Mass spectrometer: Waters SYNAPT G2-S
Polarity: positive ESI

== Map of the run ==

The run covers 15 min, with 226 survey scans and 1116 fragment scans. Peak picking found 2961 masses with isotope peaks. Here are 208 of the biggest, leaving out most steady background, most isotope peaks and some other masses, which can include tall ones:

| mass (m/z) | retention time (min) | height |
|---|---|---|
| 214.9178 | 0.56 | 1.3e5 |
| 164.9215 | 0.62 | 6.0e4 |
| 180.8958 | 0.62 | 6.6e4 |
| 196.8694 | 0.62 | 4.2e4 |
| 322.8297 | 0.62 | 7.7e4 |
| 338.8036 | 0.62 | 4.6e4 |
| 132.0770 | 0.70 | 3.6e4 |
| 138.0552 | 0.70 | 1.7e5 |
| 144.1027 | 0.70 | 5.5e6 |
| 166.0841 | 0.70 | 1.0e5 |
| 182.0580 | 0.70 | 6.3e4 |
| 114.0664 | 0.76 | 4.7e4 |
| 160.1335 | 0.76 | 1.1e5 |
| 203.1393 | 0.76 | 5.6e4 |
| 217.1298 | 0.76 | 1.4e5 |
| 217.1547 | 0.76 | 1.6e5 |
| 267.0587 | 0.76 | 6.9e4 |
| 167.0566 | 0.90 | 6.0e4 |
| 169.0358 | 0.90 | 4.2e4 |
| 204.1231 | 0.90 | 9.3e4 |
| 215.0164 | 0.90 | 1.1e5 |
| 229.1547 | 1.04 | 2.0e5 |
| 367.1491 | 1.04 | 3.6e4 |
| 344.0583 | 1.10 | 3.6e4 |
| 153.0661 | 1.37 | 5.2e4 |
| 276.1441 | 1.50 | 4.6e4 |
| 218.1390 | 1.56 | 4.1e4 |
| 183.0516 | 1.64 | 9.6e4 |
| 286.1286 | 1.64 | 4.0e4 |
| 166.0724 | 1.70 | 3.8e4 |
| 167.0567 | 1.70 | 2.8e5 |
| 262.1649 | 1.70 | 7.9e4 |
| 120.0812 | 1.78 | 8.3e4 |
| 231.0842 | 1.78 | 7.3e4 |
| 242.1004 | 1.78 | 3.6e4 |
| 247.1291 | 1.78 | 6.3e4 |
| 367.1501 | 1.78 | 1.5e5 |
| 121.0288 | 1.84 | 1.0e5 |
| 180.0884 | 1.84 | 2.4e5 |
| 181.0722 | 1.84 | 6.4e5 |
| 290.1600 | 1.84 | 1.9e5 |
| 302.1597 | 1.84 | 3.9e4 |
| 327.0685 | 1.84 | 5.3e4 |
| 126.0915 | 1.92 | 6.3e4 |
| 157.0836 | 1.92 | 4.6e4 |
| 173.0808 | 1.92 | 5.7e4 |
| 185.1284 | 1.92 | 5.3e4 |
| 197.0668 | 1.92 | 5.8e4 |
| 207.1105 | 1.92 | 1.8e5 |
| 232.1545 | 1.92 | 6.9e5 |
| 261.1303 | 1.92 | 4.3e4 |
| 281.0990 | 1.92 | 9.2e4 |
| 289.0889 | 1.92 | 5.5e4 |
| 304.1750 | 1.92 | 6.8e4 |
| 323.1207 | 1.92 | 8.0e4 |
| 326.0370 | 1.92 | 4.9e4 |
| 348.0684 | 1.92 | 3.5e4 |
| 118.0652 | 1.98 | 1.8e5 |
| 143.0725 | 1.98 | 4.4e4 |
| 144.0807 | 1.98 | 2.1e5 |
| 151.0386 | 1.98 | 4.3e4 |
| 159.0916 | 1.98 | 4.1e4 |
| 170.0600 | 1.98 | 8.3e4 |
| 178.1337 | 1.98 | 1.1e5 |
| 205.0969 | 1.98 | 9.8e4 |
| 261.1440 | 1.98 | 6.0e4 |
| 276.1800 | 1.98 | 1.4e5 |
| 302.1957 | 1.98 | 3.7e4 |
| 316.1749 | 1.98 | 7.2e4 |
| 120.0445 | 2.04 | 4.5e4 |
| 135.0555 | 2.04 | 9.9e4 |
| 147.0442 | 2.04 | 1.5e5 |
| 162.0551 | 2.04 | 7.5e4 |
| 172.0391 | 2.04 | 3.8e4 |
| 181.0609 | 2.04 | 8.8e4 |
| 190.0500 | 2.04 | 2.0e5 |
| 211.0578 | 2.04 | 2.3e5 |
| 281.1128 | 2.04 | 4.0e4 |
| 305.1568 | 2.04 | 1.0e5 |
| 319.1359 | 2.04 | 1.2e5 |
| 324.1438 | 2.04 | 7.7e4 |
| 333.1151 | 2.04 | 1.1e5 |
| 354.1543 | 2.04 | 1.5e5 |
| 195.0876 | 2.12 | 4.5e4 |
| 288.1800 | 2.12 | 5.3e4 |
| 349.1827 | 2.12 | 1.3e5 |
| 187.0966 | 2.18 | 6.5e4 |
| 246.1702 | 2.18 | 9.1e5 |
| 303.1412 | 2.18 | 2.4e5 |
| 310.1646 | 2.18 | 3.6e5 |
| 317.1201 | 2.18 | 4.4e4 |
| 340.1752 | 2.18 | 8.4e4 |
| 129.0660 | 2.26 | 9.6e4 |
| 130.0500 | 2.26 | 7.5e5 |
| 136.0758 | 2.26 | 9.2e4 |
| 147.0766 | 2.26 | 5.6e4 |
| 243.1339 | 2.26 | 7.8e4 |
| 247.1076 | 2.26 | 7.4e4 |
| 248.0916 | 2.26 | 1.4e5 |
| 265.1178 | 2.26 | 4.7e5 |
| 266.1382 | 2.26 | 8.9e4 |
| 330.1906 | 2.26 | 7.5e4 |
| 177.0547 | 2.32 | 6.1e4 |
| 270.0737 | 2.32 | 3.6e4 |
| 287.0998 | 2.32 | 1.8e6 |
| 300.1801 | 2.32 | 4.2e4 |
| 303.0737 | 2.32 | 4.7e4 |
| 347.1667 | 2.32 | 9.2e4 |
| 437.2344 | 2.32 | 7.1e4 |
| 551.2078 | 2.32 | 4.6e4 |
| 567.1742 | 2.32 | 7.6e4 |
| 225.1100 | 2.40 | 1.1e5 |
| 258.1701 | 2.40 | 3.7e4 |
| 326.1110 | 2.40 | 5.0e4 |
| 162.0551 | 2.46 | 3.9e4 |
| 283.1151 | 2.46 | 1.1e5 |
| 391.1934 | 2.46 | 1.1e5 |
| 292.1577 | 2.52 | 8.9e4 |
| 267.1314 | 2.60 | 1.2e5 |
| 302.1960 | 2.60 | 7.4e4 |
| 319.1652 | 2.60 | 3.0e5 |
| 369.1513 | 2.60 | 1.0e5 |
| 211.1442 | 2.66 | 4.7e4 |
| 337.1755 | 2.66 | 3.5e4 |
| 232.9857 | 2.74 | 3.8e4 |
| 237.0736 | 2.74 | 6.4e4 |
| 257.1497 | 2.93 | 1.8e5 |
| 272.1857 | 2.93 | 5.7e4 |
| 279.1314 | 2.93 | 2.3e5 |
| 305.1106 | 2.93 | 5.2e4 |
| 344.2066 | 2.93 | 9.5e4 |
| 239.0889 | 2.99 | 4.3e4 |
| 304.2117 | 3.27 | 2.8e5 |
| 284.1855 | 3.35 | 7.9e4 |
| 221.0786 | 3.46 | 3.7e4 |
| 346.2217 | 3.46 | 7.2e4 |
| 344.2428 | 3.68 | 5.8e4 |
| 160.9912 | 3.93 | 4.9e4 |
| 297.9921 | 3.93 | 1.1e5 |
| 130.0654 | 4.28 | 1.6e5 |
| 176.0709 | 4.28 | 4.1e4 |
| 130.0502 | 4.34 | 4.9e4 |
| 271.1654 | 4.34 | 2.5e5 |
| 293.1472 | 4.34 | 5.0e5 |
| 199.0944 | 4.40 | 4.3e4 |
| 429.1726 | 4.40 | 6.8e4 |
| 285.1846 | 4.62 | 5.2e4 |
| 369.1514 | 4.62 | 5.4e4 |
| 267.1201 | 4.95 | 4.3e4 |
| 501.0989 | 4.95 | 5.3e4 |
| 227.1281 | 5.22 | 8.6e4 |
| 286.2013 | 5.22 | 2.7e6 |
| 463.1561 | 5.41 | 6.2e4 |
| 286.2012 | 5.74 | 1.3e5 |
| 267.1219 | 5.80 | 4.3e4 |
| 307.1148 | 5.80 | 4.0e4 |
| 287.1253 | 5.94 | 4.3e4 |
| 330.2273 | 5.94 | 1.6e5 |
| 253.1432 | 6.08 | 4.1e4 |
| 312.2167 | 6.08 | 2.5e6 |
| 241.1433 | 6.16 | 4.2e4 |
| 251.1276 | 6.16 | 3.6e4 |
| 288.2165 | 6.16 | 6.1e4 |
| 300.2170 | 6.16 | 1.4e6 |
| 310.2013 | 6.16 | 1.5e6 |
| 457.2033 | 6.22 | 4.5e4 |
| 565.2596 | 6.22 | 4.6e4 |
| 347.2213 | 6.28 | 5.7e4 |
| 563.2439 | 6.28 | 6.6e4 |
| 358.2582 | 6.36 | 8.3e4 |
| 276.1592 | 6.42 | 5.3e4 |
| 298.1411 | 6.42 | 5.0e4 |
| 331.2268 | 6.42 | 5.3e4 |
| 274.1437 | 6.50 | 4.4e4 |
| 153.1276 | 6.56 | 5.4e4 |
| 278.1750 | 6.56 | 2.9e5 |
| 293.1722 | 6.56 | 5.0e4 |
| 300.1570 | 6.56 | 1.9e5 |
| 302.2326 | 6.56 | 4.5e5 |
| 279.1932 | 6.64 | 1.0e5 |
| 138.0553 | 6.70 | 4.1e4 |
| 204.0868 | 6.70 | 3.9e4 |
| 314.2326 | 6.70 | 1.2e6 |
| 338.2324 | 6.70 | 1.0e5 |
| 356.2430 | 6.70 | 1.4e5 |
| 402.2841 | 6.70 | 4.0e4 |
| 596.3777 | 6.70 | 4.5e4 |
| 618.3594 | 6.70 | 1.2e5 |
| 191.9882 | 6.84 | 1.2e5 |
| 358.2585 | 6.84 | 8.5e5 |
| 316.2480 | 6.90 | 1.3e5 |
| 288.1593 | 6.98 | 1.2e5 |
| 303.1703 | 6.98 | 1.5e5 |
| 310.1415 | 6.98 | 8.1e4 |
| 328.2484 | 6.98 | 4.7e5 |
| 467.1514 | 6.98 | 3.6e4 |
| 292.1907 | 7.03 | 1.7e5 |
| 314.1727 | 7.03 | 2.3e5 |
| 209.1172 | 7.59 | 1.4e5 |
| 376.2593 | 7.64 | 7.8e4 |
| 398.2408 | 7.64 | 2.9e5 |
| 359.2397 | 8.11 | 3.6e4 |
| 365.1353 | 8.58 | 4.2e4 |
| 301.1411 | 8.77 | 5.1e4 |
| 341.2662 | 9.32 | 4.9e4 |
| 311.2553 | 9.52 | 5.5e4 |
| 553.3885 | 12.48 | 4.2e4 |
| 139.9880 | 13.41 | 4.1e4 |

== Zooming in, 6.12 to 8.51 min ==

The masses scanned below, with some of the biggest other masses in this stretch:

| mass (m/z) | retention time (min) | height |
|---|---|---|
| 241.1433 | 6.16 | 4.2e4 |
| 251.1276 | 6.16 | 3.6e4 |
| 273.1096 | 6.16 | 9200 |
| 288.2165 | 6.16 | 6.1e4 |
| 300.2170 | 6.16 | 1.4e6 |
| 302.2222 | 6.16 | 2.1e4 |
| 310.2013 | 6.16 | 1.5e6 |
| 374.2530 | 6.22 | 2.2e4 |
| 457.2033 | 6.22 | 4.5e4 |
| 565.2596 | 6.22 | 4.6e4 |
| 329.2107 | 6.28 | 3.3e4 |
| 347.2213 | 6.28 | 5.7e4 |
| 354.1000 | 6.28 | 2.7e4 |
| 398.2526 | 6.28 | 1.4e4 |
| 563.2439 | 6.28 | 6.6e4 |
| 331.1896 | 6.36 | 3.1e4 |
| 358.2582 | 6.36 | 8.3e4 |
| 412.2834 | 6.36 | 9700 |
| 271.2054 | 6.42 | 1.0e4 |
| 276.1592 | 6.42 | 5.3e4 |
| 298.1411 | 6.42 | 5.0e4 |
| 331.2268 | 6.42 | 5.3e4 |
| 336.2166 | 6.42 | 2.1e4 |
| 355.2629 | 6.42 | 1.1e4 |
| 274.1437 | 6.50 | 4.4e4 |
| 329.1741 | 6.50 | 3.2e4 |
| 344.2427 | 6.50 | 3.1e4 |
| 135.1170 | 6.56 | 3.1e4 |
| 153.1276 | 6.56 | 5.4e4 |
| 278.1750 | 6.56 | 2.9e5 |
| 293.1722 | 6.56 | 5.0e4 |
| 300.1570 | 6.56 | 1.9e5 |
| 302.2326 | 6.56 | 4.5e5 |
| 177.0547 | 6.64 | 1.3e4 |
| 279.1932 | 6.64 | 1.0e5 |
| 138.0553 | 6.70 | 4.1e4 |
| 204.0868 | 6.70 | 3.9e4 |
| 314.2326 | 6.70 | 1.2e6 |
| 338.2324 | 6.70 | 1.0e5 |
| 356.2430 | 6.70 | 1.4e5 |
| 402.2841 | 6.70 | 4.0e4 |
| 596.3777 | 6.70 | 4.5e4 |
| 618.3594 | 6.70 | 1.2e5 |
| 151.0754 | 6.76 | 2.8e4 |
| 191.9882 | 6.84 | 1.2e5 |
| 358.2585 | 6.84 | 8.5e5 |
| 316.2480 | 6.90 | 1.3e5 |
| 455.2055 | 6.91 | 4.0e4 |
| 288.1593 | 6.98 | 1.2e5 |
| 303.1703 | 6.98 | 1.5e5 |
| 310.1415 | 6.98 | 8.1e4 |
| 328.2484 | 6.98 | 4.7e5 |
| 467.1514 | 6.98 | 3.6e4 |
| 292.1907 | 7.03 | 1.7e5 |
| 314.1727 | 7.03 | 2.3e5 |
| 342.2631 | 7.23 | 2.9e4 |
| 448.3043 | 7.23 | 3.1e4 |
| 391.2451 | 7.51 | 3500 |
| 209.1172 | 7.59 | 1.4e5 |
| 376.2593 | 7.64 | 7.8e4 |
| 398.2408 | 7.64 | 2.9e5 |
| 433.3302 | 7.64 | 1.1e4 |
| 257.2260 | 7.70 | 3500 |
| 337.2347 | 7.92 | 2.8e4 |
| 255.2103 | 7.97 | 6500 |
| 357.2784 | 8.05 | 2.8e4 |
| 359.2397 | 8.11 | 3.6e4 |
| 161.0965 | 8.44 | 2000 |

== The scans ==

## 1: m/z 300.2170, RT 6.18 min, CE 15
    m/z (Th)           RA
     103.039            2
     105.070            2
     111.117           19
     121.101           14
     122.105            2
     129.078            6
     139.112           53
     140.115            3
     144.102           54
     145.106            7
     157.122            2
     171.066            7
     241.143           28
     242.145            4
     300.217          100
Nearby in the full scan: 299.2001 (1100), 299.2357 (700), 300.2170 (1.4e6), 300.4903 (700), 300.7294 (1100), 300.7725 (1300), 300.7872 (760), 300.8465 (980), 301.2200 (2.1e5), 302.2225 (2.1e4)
Ion formula C16H30NO4+; adduct and structure open. (p = 1.00). Likely class: Fatty Acyls.
Peaks:
- m/z 300.217 C16H30NO4+ (precursor)
- m/z 241.143 C13H21O4+ (loss of C3H9N)
- m/z 171.066 C8H11O4+
- m/z 144.102 C7H14NO2+
- m/z 139.112 C9H15O+
- m/z 121.101 C9H13+
- m/z 111.117 C8H15+

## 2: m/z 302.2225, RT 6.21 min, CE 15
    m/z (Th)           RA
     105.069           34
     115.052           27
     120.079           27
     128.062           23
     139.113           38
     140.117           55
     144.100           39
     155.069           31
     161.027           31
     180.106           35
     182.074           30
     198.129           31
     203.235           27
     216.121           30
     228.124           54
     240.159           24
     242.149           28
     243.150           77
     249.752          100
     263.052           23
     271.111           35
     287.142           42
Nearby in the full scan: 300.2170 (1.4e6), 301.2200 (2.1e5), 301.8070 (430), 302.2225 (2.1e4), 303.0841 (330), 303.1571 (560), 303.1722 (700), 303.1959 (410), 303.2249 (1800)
Neutral losses: C3H9N to 243.150. Small ions: 139.113 C9H15O+. No formula scored well. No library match.

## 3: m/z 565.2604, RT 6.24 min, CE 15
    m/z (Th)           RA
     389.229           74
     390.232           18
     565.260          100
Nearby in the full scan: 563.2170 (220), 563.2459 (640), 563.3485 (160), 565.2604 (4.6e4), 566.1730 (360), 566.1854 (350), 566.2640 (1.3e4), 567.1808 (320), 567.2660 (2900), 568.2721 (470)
C27H42NaO11+; most likely C27H42O11 as [M+Na]+. No structure assigned. (p = 0.99). Likely class: Steroids and steroid derivatives.
Structure candidates for C27H42O11 [M+Na]+, most likely first:
- Cortolone-3-glucuronide, CC12CC(OC3OC(C(=O)O)C(O)C(O)C3O)CCC1CCC1C2C(=O)CC2(C)C1CCC2(O)C(O)CO, p=21%
- CC12CCC(O)CC1CCC1C2C(O)CC2(C)C1CCC2(O)C(=O)COC1OC(C(=O)O)C(O)C(O)C1O, p=11%
- CC12CCC(OC3OC(C(=O)O)C(O)C(O)C3O)CC1CCC1C2C(O)CC2(C)C1CCC2(O)C(=O)CO, p=8%
- CC12CC(=O)C(OC3OC(C(=O)O)C(O)C(O)C3O)CC1CCC1C2C(O)CC2(C)C1CCC2(O)CCO, p=5%
- none of these, p=55%
Peaks:
- m/z 565.260 C27H42NaO11+ (precursor)
- m/z 389.229 C21H34NaO5+

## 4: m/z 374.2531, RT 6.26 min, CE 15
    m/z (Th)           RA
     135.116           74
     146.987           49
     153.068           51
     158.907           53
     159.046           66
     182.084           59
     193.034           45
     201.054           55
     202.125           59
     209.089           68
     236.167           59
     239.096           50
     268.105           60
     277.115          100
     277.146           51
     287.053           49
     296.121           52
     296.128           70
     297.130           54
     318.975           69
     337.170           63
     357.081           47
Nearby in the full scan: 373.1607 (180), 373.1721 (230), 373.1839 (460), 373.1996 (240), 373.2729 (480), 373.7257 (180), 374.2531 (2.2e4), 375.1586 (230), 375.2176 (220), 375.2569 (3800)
Best ion formula, uncertain: C19H36NO6+. This ion alone may not settle the call. Much of the strong signal is not assigned to this ion.

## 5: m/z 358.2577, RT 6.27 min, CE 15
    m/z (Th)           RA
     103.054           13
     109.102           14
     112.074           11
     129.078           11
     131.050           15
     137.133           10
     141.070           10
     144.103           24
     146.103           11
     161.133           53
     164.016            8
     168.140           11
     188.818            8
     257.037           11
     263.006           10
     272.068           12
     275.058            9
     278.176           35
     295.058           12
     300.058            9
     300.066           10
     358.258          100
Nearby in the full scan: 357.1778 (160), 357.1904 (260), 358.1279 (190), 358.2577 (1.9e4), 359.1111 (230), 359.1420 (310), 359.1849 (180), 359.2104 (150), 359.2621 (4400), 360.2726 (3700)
Small ions: 168.140 C10H18NO+, 161.133 C12H17+, 141.070 C11H9+, 137.133 C10H17+, 109.102 C8H13+. Tentative formulas, best first: C19H36NO5+, score 0.49. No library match.

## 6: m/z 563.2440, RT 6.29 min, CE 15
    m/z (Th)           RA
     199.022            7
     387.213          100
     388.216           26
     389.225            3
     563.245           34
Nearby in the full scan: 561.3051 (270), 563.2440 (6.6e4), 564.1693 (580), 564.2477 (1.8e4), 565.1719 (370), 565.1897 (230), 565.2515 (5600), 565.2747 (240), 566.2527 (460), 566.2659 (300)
C27H40NaO11+; most likely C27H40O11 as [M+Na]+. No structure assigned. A better scan would help confirm this. (p = 0.90).
Structure candidates for C27H40O11 [M+Na]+, most likely first:
- Tetrahydroaldosterone-3-glucuronide, CC12CCC(OC3OC(C(=O)O)C(O)C(O)C3O)CC1CCC1C2C2CC3(C(O)O2)C(C(=O)CO)CCC13, p=40%
- CC12CCC(O)CC1CCC1C2C(=O)CC2(C)C1CCC2(O)C(=O)COC1OC(C(=O)O)C(O)C(O)C1O, p=9%
- none of these, p=51%
Peaks:
- m/z 563.245 C27H40NaO11+ (precursor)
- m/z 387.213 C21H32NaO5+

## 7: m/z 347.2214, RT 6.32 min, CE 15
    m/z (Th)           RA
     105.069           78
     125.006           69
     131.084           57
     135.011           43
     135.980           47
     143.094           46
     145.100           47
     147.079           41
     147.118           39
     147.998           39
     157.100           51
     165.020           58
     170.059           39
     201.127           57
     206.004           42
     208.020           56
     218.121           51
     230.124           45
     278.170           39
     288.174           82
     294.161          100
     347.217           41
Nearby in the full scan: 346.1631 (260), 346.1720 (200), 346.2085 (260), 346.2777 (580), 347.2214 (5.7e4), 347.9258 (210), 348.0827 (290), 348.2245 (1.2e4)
Ion formula C21H31O4+; adduct and structure open. Much of the strong signal is not assigned to this ion.

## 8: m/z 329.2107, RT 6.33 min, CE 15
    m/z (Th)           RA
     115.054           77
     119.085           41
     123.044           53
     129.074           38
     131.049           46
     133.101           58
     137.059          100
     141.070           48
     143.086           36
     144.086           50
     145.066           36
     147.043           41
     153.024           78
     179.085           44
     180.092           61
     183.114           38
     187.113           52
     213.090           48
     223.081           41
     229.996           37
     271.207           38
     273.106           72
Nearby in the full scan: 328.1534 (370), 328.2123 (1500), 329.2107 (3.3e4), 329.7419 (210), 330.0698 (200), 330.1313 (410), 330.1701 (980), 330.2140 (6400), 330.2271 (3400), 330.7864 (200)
Best ion formula, uncertain: C21H29O3+.

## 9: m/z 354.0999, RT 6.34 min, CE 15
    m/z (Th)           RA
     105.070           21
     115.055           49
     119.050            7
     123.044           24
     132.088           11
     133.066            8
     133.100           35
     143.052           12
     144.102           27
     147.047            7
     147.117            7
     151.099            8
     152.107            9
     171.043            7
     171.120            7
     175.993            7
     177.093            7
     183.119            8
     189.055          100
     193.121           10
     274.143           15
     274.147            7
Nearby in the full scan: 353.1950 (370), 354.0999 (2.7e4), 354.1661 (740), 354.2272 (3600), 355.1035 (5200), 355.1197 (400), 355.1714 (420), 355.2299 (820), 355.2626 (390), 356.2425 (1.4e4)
C16H20NO6S+; most likely C16H19NO6S as [M+H]+. No structure assigned. A better scan would help confirm this. (p = 0.88).
Peaks:
- m/z 274.143 C16H20NO3+ (loss of SO3)
- m/z 189.055 C11H9O3+
- m/z 177.093 C11H13O2+
- m/z 152.107 C9H14NO+
- m/z 147.117 C11H15+
- m/z 147.047 C6H11O2S+
- m/z 144.102 C7H14NO2+
- m/z 143.052 C7H11OS+
- m/z 133.100 C10H13+
- m/z 133.066 C9H9O+
- m/z 123.044 C7H7O2+
- m/z 119.050 C8H7O+
- m/z 115.055 C9H7+
- m/z 105.070 C8H9+

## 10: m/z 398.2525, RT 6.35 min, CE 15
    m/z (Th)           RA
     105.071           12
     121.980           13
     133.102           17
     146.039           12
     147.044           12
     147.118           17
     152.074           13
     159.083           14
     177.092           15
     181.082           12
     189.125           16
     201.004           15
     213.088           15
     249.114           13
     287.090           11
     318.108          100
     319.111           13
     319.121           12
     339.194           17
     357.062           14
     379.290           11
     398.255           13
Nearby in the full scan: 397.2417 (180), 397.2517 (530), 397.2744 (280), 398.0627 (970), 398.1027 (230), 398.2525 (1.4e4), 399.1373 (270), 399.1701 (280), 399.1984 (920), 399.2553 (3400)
Best ion formula, uncertain: C21H36NO6+. This spectrum alone may not be enough to confirm it. Much of the strong signal is not assigned to this ion.

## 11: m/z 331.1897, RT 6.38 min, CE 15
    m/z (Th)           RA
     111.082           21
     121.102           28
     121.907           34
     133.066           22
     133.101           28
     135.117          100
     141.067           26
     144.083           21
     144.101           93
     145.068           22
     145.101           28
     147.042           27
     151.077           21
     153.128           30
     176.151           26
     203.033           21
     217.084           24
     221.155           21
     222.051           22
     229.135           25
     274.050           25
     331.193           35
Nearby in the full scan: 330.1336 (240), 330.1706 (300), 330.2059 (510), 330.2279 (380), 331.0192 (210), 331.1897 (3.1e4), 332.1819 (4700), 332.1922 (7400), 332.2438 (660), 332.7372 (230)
Best ion formula, uncertain: C20H27O4+.

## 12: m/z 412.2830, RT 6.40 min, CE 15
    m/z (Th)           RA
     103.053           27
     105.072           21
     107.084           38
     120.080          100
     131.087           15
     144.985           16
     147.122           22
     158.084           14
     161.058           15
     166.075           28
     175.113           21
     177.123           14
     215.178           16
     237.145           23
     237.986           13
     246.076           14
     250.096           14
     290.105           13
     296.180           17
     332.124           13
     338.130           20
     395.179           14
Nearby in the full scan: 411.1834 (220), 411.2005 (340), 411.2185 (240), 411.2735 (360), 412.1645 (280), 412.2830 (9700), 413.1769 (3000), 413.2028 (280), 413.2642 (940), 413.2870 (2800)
Best ion formula, uncertain: C26H38NO3+. A better scan would help confirm this. Much of the strong signal is not assigned to this ion.

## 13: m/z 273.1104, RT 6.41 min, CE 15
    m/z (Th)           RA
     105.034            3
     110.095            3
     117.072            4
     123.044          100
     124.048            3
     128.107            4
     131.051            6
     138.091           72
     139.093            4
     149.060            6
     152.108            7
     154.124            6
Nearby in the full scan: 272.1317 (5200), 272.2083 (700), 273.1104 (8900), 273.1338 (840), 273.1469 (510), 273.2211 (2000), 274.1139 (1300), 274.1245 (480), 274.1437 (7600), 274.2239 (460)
C14H18NaO4+; most likely C14H18O4 as [M+Na]+. No structure assigned. This ion alone may not settle the call. (p = 0.74).
Peaks:
- m/z 149.060 C9H9O2+
- m/z 123.044 C7H7O2+

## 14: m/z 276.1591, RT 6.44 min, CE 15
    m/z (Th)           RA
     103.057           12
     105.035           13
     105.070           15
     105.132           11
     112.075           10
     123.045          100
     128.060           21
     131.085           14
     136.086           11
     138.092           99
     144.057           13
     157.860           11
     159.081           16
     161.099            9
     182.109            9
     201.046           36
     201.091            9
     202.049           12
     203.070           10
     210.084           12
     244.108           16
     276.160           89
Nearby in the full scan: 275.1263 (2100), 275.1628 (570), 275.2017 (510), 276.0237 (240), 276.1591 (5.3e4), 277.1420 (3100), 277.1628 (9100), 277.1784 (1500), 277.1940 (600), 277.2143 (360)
Best ion formula, uncertain: C16H22NO3+. (p = 0.90).
Peaks:
- m/z 276.160 C16H22NO3+ (precursor)
- m/z 203.070 C12H11O3+ (loss of C4H11N)
- m/z 201.091 C13H13O2+ (loss of C3H9NO)
- m/z 159.081 C11H11O+
- m/z 138.092 C8H12NO+
- m/z 131.085 C10H11+
- m/z 123.045 C7H7O2+
- m/z 112.075 C6H10NO+
- m/z 105.070 C8H9+
- m/z 105.035 C7H5O+

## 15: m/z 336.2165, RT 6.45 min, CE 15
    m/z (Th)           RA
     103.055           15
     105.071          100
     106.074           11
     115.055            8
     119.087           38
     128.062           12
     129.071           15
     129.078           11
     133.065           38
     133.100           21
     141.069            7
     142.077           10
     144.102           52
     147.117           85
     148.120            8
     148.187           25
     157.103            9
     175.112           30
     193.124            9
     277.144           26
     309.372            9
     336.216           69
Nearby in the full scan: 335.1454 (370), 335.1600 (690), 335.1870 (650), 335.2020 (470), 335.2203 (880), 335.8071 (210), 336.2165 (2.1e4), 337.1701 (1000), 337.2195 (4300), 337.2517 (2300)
C19H30NO4+; most likely C19H29NO4 as [M+H]+. No structure assigned. (p = 0.75).
Peaks:
- m/z 336.216 C19H30NO4+ (precursor)
- m/z 277.144 C16H21O4+ (loss of C3H9N)
- m/z 193.124 C12H17O2+
- m/z 175.112 C12H15O+
- m/z 157.103 C12H13+
- m/z 147.117 C11H15+
- m/z 144.102 C7H14NO2+
- m/z 141.069 C11H9+
- m/z 133.100 C10H13+
- m/z 133.065 C9H9O+
- m/z 129.071 C10H9+
- m/z 119.087 C9H11+
- m/z 115.055 C9H7+
- m/z 105.071 C8H9+
- m/z 103.055 C8H7+

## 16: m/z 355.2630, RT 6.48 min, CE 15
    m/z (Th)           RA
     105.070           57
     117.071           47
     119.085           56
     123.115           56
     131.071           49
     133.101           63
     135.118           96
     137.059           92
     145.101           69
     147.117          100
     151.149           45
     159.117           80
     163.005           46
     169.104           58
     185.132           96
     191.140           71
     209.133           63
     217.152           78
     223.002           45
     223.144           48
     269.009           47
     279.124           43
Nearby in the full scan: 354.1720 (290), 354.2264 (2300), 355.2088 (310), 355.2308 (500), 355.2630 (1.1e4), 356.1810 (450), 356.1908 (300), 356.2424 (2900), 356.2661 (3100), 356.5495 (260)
Best ion formula, uncertain: C24H35O2+. Much of the strong signal is not assigned to this ion.

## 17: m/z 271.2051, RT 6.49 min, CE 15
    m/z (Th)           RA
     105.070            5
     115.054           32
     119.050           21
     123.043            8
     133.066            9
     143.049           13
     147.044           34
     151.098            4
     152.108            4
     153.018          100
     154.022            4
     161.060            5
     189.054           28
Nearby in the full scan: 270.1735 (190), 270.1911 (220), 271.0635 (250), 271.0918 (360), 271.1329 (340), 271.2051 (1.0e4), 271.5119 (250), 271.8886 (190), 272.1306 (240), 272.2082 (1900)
Ion formula C19H27O+; adduct and structure open. Possibly formed in the source. Much of the strong signal is not assigned to this ion.

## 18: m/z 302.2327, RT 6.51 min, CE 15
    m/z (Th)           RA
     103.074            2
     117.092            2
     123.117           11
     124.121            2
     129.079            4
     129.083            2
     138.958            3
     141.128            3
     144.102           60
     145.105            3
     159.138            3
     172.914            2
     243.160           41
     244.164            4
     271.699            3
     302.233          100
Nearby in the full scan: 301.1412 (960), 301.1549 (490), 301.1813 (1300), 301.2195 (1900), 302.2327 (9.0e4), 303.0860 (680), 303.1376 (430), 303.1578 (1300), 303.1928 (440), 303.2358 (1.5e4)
Likely the lipid CAR 9:0 (C16H31NO4, [M+H]+). (p = 0.78).
Peaks:
- m/z 302.233 C16H32NO4+ (precursor)
- m/z 243.160 C13H23O4+ (loss of C3H9N)
- m/z 159.138 C9H19O2+
- m/z 144.102 C7H14NO2+
- m/z 141.128 C9H17O+
- m/z 123.117 C9H15+

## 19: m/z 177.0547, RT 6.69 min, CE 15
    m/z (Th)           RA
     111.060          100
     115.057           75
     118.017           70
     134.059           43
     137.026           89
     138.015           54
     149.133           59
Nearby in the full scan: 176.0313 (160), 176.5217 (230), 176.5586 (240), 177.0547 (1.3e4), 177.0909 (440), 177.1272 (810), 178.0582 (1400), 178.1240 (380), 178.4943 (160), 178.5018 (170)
Ion formula C10H9O3+; adduct and structure open. Possibly formed in the source. Much of the strong signal is not assigned to this ion.

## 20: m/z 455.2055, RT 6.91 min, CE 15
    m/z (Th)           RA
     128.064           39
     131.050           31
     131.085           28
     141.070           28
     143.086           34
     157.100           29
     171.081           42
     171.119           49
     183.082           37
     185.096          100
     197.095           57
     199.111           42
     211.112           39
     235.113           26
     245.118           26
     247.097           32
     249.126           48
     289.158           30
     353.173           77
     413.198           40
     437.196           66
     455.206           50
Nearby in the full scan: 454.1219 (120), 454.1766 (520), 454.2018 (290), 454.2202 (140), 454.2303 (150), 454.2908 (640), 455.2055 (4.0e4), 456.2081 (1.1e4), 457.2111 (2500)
Neutral losses: H2O to 437.196, C2H2O to 413.198. Small ions: 143.086 C11H11+. No formula scored well. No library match.

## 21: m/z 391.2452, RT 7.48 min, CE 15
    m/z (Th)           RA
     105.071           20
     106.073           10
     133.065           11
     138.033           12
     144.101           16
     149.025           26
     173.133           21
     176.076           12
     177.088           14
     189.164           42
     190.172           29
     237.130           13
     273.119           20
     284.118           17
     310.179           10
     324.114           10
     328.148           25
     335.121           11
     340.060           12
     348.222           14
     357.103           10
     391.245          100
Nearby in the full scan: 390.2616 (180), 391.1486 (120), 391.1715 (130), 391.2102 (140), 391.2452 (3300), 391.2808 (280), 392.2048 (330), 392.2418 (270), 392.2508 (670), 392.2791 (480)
Small ions: 173.133 C13H17+, 105.071 C8H9+. No formula scored well. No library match.

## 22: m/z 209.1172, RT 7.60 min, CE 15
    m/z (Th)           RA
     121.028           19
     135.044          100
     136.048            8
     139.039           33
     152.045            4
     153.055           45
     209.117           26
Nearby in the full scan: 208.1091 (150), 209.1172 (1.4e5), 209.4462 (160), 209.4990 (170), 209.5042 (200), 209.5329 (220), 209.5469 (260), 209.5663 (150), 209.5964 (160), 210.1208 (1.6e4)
Ion formula C12H17O3+; adduct and structure open. (p = 1.00).
Peaks:
- m/z 209.117 C12H17O3+ (precursor)
- m/z 153.055 C8H9O3+ (loss of C4H8)
- m/z 139.039 C7H7O3+ (loss of C5H10)
- m/z 135.044 C8H7O2+ (loss of C4H10O)
- m/z 121.028 C7H5O2+ (loss of C5H12O)

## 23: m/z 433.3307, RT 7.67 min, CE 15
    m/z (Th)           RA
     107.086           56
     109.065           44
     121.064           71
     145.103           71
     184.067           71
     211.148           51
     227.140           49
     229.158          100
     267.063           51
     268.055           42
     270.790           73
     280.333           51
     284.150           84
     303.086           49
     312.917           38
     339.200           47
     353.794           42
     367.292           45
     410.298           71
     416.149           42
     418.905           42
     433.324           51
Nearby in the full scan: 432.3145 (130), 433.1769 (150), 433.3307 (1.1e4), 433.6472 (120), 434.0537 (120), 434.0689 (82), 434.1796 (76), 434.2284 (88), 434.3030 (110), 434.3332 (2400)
Best ion formula, uncertain: C27H45O4+. Much of the strong signal is not assigned to this ion.

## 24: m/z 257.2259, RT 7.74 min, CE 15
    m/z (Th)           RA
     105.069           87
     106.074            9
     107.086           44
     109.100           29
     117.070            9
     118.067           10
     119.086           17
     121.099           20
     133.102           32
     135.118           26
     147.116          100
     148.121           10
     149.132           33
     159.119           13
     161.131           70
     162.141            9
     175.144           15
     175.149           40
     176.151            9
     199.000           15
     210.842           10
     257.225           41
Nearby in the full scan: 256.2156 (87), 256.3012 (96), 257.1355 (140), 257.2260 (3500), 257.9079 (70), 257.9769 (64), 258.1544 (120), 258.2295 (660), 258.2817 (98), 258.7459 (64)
Best ion formula, uncertain: C19H29+. (p = 0.84).
Peaks:
- m/z 257.225 C19H29+ (precursor)
- m/z 175.149 C13H19+ (loss of C6H10)
- m/z 149.132 C11H17+
- m/z 147.116 C11H15+
- m/z 135.118 C10H15+
- m/z 133.102 C10H13+
- m/z 119.086 C9H11+
- m/z 117.070 C9H9+
- m/z 109.100 C8H13+
- m/z 107.086 C8H11+
- m/z 105.069 C8H9+

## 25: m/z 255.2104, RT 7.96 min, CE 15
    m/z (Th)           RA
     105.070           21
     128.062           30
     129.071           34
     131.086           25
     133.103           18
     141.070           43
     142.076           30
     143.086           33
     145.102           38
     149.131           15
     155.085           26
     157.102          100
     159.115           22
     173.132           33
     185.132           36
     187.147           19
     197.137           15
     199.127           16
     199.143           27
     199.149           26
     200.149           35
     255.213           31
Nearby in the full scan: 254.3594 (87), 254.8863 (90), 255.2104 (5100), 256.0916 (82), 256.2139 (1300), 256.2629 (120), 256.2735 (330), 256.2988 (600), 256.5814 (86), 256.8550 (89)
Ion formula C19H27+; adduct and structure open. This ion alone may not settle the call. (p = 0.93).
Peaks:
- m/z 255.213 C19H27+ (precursor)
- m/z 199.149 C15H19+ (loss of C4H8)
- m/z 187.147 C14H19+ (loss of C5H8)
- m/z 185.132 C14H17+ (loss of C5H10)
- m/z 173.132 C13H17+ (loss of C6H10)
- m/z 157.102 C12H13+ (loss of C7H14)
- m/z 155.085 C12H11+
- m/z 149.131 C11H17+
- m/z 145.102 C11H13+
- m/z 143.086 C11H11+
- m/z 141.070 C11H9+
- m/z 133.103 C10H13+
- m/z 131.086 C10H11+
- m/z 129.071 C10H9+
- m/z 105.070 C8H9+

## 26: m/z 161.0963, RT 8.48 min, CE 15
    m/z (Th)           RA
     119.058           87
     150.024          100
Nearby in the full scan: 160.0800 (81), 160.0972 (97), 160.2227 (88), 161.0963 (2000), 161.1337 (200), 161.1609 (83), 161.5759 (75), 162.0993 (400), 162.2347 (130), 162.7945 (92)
Best ion formula, uncertain: C11H13O+. A better scan would help confirm this. Much of the strong signal is not assigned to this ion. The spectrum may be mixed.

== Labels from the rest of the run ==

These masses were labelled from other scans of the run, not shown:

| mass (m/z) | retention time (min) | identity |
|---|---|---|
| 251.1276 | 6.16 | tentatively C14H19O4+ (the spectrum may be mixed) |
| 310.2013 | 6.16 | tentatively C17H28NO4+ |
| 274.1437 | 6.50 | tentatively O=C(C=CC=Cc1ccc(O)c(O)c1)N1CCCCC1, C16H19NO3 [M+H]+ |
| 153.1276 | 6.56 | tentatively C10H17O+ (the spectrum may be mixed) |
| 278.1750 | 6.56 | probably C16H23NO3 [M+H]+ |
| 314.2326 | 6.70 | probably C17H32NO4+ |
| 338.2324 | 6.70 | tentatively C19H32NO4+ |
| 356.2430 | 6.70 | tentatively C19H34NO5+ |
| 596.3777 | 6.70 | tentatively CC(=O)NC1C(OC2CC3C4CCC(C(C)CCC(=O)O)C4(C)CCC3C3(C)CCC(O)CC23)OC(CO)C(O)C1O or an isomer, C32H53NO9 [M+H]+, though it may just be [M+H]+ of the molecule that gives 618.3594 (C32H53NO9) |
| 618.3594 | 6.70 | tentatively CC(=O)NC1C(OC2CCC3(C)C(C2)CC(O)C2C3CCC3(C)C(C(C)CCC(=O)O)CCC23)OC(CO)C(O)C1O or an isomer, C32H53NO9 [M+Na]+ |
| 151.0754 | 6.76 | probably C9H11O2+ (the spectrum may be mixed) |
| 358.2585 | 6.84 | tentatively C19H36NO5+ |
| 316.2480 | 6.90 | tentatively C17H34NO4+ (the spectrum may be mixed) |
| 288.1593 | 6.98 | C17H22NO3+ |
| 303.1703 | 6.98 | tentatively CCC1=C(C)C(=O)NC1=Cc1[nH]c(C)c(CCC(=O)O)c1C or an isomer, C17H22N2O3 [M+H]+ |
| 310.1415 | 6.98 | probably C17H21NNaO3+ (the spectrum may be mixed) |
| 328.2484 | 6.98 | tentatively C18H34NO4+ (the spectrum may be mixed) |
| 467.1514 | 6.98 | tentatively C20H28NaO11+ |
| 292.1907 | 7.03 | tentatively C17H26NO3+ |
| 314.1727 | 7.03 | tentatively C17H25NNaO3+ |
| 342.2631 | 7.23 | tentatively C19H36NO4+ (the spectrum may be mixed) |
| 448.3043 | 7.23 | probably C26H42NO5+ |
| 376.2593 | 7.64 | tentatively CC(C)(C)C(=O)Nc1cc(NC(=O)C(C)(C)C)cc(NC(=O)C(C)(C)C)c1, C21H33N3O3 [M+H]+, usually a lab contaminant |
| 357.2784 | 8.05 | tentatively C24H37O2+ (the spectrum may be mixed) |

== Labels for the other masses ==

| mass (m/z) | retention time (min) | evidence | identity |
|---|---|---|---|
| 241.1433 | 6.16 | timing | probably an in-source fragment of the molecule that gives 300.2170 (C16H30NO4+) |
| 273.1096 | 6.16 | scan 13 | probably C14H18O4 [M+Na]+ |
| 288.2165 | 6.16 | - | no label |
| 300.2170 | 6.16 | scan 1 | C16H30NO4+ |
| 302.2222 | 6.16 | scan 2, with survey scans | probably an isotope peak of 300.2170 |
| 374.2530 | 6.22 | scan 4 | tentatively C19H36NO6+ (the spectrum may be mixed) |
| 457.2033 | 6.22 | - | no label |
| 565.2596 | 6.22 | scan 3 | probably C27H42O11 [M+Na]+ |
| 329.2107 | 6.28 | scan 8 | tentatively C21H29O3+ |
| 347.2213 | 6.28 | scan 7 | probably C21H31O4+ (the spectrum may be mixed) |
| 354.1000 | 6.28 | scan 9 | probably C16H19NO6S [M+H]+ |
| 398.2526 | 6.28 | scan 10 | tentatively C21H36NO6+ (the spectrum may be mixed) |
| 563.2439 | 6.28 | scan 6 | probably C27H40O11 [M+Na]+ |
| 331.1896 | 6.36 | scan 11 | tentatively C20H27O4+ |
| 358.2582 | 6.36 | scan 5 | no label |
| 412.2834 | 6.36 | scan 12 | tentatively C26H38NO3+ (the spectrum may be mixed) |
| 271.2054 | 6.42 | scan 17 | probably C19H27O+ (the spectrum may be mixed) |
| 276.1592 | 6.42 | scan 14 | tentatively C16H22NO3+ |
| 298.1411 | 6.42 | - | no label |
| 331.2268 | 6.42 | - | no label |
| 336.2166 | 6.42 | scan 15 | probably C19H29NO4 [M+H]+ |
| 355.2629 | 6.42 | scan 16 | tentatively C24H35O2+ (the spectrum may be mixed) |
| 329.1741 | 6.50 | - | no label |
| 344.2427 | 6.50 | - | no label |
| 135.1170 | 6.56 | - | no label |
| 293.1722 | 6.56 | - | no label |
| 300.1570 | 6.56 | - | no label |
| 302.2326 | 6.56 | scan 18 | likely CAR 9:0, C16H31NO4 [M+H]+ |
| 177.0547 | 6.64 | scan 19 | probably C10H9O3+ (the spectrum may be mixed) |
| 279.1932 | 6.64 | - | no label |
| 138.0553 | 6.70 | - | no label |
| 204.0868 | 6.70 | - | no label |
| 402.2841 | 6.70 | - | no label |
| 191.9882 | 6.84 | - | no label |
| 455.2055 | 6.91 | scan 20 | no label |
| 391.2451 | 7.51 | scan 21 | no label |
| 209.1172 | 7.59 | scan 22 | C12H17O3+ |
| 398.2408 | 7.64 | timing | probably [M+Na]+ of the molecule that gives 376.2593 (C21H33N3O3), usually a lab contaminant |
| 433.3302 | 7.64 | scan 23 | tentatively C27H45O4+ (the spectrum may be mixed) |
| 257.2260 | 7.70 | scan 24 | tentatively C19H29+ |
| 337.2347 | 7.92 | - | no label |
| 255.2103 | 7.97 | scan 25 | probably C19H27+ |
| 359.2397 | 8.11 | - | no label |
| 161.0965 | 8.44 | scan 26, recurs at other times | tentatively C11H13O+ (the spectrum may be mixed) (perhaps background, or a peak's tail) |

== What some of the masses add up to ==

- At 7.64 min, 2 masses probably come from one molecule, tentatively CC(C)(C)C(=O)Nc1cc(NC(=O)C(C)(C)C)cc(NC(=O)C(C)(C)C)c1 (C21H33N3O3), usually a lab contaminant: 376.2593 [M+H]+ and 398.2408 [M+Na]+.